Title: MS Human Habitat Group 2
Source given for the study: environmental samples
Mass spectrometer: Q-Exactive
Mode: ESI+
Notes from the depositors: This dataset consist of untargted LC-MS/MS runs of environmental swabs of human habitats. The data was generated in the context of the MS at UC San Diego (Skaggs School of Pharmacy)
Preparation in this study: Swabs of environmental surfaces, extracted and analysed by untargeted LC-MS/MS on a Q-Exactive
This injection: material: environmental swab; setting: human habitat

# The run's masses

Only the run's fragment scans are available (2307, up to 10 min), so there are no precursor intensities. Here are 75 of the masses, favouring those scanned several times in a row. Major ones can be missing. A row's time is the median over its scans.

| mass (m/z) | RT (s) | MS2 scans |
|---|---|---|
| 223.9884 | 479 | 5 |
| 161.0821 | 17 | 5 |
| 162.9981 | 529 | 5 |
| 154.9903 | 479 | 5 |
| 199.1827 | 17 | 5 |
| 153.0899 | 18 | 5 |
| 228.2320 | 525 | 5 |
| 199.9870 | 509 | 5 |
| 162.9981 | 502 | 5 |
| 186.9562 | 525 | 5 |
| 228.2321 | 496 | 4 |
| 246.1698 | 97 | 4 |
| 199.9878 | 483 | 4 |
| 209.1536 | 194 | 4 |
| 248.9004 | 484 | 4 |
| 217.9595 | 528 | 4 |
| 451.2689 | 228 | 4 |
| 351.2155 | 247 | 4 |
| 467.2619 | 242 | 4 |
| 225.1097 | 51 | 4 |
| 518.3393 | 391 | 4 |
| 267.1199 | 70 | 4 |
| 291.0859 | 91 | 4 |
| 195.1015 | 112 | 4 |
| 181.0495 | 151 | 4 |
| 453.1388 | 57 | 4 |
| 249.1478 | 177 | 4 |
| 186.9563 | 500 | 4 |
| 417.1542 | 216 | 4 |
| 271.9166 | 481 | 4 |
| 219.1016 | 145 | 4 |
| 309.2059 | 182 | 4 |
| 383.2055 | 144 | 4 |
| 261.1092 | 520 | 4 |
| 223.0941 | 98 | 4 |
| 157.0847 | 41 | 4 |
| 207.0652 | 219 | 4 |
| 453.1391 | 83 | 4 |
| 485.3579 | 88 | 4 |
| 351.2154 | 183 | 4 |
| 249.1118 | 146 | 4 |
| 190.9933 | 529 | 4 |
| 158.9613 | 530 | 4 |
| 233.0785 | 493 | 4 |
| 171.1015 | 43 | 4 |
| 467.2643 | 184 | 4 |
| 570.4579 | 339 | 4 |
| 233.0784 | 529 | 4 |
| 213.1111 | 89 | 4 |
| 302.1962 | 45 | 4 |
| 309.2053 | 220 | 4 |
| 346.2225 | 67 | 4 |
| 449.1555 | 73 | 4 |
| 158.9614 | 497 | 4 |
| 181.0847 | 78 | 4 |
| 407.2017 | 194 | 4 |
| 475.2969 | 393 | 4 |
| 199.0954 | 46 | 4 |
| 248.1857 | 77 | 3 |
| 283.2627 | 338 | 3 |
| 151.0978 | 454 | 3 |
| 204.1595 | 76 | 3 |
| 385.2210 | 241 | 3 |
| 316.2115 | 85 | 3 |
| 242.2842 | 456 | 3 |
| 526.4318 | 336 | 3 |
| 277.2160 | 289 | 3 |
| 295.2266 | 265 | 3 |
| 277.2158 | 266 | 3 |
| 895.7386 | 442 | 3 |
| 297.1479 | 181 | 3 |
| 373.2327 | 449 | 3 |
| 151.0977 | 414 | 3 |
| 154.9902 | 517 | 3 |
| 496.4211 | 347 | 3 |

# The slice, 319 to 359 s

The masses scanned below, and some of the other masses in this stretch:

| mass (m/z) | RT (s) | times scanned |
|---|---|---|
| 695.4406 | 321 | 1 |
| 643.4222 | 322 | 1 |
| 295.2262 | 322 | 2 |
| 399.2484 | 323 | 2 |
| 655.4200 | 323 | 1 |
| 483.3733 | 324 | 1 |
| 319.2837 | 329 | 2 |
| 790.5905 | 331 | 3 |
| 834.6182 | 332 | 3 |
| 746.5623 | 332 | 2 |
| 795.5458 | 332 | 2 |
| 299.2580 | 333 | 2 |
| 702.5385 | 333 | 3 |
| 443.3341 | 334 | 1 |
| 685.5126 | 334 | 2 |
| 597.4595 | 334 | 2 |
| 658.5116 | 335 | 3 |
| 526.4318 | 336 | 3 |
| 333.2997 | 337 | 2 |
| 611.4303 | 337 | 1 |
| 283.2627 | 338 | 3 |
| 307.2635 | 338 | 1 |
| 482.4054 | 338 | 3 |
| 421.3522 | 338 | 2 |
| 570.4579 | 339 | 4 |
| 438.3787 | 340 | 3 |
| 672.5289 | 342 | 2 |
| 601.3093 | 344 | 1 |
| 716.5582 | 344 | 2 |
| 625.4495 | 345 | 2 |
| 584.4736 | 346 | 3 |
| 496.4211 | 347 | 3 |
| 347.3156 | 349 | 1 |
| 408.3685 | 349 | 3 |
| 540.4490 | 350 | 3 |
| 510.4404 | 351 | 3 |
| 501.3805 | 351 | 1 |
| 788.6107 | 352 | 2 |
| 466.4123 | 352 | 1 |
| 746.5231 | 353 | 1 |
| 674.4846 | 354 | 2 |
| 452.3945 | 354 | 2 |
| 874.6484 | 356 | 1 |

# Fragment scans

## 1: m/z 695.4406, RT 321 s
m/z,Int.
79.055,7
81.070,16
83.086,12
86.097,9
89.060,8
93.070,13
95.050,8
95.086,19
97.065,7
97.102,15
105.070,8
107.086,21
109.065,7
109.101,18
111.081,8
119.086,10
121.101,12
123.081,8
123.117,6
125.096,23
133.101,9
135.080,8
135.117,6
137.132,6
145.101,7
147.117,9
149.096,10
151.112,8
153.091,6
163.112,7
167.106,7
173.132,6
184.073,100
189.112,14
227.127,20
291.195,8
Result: By mass alone: 109.101 C8H13+, 107.086 C8H11+, 97.102 C7H13+, 95.086 C7H11+, 81.070 C6H9+. Ranked ion formulas (unconfirmed): C44H59N2O5+, score 0.11. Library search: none.

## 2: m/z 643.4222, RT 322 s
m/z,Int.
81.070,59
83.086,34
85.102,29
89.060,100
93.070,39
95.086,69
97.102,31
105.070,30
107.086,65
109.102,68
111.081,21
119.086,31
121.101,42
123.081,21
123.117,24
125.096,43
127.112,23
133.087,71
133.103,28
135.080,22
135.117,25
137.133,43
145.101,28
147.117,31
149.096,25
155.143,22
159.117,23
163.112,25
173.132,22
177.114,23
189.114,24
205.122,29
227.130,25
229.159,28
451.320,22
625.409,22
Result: By mass alone: 109.102 C8H13+, 107.086 C8H11+, 95.086 C7H11+, 89.060 C4H9O2+, 81.070 C6H9+. Formula: undetermined. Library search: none.

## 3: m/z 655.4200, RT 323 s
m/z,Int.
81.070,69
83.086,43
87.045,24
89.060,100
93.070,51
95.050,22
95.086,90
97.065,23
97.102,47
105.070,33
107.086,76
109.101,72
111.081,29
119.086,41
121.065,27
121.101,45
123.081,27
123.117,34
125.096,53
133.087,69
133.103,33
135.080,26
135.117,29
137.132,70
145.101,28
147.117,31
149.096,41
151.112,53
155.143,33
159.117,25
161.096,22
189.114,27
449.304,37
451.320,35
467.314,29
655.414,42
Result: Ranked ion formulas (unconfirmed): C39H59O8+, score 0.86. The first would be C39H58O8 as [M+H]+. If C39H59O8+: assigned product ions: 137.132 C10H17+, 109.101 C8H13+, 107.086 C8H11+, 95.086 C7H11+. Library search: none.

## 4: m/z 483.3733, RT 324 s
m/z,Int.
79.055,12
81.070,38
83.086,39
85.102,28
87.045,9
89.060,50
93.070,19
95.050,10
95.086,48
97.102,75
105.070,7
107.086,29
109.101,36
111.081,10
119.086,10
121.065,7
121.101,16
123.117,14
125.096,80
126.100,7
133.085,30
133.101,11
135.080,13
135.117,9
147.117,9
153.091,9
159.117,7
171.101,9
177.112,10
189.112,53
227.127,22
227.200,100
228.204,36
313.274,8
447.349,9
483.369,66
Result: By mass alone: 97.102 C7H13+, 95.086 C7H11+, 89.060 C4H9O2+, 83.086 C6H11+, 81.070 C6H9+. Formula: undetermined. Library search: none.

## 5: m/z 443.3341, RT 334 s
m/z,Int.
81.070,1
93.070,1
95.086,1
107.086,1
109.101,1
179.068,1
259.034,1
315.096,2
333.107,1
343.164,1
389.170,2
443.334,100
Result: Ion formula C23H48NaO6+; adduct and structure open. Another ion of the same compound would help confirm this.

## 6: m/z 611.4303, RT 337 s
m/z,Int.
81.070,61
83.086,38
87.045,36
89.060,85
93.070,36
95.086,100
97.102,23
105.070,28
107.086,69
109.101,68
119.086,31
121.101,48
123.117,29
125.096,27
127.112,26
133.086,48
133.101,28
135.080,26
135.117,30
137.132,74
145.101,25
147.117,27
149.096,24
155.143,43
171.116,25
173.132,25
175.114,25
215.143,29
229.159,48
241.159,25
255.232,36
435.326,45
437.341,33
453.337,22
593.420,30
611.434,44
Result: Losses from the precursor: H2O to 593.420. Best ion formula, uncertain: C38H59O6+.

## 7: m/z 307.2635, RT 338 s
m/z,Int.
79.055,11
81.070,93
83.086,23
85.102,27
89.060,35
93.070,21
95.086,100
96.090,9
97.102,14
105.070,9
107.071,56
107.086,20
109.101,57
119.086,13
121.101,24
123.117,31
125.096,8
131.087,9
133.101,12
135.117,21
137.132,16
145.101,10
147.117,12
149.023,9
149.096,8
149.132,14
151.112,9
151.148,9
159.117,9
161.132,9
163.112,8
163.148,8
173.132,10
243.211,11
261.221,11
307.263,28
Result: Ion C20H35O2+, likely [M+H]+ of C20H34O2; structure open.

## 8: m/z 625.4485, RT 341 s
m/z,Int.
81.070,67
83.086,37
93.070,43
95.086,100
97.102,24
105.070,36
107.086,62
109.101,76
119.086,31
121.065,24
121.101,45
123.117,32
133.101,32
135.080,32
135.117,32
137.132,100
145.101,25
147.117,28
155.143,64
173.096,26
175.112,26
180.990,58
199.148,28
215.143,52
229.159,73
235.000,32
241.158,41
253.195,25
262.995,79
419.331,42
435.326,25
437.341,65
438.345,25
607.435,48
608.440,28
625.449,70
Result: By mass alone: 137.132 C10H17+, 109.101 C8H13+, 107.086 C8H11+, 95.086 C7H11+, 81.070 C6H9+. Formula: undetermined. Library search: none.

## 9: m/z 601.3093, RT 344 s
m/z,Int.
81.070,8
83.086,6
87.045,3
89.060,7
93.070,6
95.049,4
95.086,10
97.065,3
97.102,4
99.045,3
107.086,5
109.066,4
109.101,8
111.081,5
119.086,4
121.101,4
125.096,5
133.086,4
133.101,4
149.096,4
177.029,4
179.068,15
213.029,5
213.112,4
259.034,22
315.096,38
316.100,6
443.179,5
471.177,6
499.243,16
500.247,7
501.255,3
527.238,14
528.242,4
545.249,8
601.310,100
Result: Losses from the precursor: C4H8 to 545.249. Ion C28H51NaO10P+, likely [M+Na]+ of C28H51O10P; structure open. A better scan would help confirm this.

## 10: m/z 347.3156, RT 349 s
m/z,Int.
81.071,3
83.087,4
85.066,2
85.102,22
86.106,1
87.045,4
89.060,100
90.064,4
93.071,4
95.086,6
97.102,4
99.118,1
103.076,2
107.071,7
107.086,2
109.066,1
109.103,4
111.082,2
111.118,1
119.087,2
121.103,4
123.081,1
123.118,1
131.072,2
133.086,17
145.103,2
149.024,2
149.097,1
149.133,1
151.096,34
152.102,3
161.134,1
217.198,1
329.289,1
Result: Assigned product ions: 151.096 C6H15O4+, 107.071 C4H11O3+, 85.102 C6H13+. Likely 2-[2-(2-tetradecoxyethoxy)ethoxy]ethanol, CCCCCCCCCCCCCCOCCOCCOCCO or a close isomer (C20H42O4, [M+H]+). Class: Organooxygen compounds.

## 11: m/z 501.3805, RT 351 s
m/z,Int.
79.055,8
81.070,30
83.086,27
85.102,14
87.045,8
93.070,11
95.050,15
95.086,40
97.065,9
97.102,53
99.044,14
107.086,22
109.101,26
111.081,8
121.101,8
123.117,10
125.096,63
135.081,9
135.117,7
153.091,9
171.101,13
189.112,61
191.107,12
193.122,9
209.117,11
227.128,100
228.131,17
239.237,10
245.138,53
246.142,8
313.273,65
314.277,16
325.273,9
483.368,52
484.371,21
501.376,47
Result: Best ion formula, uncertain: C28H53O7+.

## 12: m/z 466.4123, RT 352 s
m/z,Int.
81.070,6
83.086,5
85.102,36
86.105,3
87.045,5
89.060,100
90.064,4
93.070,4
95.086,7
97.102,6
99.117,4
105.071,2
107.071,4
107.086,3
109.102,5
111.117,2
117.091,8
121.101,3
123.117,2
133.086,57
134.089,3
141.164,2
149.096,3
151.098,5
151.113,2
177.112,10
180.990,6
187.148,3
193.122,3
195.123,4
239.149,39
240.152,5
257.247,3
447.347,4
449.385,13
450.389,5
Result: Tentatively CCCCCCCCCCCCCCCOCCOCCOCCOCCOCCO or a related isomer (C25H52O6, [M+NH4]+). Class: Organooxygen compounds.

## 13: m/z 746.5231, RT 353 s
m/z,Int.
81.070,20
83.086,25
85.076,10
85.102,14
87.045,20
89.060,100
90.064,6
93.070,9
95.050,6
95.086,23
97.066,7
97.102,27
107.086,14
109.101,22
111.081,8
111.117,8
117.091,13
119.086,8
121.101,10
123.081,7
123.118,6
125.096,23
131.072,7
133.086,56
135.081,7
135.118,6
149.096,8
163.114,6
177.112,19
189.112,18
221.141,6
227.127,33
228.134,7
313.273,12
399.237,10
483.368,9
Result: By mass alone: 109.101 C8H13+, 97.102 C7H13+, 95.086 C7H11+, 89.060 C4H9O2+, 83.086 C6H11+. Ranked ion formulas (unconfirmed): C43H72NO9+, score 0.15. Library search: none.

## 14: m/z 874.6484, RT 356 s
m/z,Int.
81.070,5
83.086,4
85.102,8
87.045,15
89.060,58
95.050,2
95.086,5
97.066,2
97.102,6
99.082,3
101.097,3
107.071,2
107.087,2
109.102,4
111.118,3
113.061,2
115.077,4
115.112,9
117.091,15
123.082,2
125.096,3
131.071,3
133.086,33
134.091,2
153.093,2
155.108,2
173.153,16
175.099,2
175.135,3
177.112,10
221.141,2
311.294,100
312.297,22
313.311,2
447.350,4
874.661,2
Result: Ion C44H92NO15+, likely [M+NH4]+ of C44H88O15; structure open.
Ranked candidates for C44H88O15 [M+NH4]+:
- CCCCCCCCCCCCCCCCCC(=O)OCCOCCOCCOCCOCCOCCOCCOCCOCCOCCOCCOCCOCCO (in silico) 0.22
- other 0.78

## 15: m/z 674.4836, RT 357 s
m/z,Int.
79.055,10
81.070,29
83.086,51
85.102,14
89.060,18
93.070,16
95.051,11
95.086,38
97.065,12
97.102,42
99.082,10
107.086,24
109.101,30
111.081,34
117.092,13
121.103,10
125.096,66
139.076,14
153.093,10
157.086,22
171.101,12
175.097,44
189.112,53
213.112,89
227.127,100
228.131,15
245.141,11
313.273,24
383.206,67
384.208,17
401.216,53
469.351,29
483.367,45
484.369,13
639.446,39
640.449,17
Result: Losses from the precursor: H2O + NH3 to 639.446. Best ion formula, uncertain: C36H68NO10+.

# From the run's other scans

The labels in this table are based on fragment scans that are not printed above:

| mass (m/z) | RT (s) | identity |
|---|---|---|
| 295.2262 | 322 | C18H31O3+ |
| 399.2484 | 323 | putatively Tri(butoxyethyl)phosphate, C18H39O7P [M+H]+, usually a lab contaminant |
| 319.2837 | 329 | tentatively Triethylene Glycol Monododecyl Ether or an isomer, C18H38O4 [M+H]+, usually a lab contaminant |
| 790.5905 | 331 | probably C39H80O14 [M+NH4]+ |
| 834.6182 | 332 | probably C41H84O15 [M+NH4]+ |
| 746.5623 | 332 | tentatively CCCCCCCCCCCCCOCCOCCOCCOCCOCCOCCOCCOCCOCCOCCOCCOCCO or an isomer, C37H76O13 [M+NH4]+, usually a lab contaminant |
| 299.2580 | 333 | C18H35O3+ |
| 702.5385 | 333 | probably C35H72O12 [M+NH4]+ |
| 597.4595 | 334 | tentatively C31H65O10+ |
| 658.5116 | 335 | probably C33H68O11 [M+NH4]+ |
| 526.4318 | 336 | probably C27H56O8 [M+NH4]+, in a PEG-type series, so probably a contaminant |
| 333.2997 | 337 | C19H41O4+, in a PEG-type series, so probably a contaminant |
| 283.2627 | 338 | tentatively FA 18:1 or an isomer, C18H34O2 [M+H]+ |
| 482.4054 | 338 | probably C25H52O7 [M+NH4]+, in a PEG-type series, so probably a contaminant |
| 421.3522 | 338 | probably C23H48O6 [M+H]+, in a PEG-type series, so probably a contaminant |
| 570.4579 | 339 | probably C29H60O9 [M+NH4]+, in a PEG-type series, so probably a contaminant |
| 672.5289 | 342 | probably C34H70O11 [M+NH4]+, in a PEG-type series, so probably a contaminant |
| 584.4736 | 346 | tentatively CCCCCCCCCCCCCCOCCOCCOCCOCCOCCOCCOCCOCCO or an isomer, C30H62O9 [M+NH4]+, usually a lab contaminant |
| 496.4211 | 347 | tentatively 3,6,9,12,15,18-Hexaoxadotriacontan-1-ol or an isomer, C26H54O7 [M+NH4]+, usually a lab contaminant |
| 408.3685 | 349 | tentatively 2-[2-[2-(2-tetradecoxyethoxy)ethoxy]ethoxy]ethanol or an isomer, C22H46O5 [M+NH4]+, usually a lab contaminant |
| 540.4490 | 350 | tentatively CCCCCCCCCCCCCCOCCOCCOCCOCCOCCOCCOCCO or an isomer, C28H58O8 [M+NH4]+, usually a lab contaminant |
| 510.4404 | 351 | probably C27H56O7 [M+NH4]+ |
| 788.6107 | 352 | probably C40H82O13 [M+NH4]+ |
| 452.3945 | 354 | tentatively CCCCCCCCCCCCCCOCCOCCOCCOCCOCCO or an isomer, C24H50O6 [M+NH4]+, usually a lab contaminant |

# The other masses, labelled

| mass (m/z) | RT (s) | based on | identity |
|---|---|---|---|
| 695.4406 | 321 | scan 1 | unknown |
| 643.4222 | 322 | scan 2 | unknown |
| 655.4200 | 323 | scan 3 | unknown |
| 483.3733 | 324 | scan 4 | unknown |
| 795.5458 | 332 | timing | probably [M+Na]+ of the molecule that gives 790.5905 (C39H80O14) |
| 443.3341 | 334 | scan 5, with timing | probably [M+Na]+ of the molecule that gives 421.3522 (C23H48O6), in a PEG-type series, so probably a contaminant |
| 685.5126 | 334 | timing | probably [M+H]+ of the molecule that gives 702.5385 (C35H72O12) |
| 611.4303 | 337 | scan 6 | tentatively C38H59O6+ |
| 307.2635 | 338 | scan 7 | probably C20H34O2 [M+H]+ |
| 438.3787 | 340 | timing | probably [M+NH4]+ of the molecule that gives 421.3522 (C23H48O6), in a PEG-type series, so probably a contaminant |
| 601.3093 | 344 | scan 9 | probably C28H51O10P [M+Na]+ |
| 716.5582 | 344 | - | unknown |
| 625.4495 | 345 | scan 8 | unknown |
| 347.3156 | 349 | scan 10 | likely 2-[2-(2-tetradecoxyethoxy)ethoxy]ethanol or an isomer, C20H42O4 [M+H]+, usually a lab contaminant |
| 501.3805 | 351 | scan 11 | tentatively C28H53O7+ |
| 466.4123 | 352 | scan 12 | tentatively CCCCCCCCCCCCCCCOCCOCCOCCOCCOCCO or an isomer, C25H52O6 [M+NH4]+, usually a lab contaminant |
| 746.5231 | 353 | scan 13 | unknown |
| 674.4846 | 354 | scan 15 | tentatively C36H68NO10+ |
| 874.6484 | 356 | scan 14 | probably C44H88O15 [M+NH4]+ |

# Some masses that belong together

- At 331 s, 2 masses probably come from one molecule, C39H80O14: 790.5905 [M+NH4]+ and 795.5458 [M+Na]+.
- At 333 s, 2 masses probably come from one molecule, C35H72O12: 702.5385 [M+NH4]+ and 685.5126 [M+H]+.
- At 338 s, 3 masses probably come from one molecule, C23H48O6, in a PEG-type series, so probably a contaminant: 421.3522 [M+H]+, 443.3341 [M+Na]+ and 438.3787 [M+NH4]+.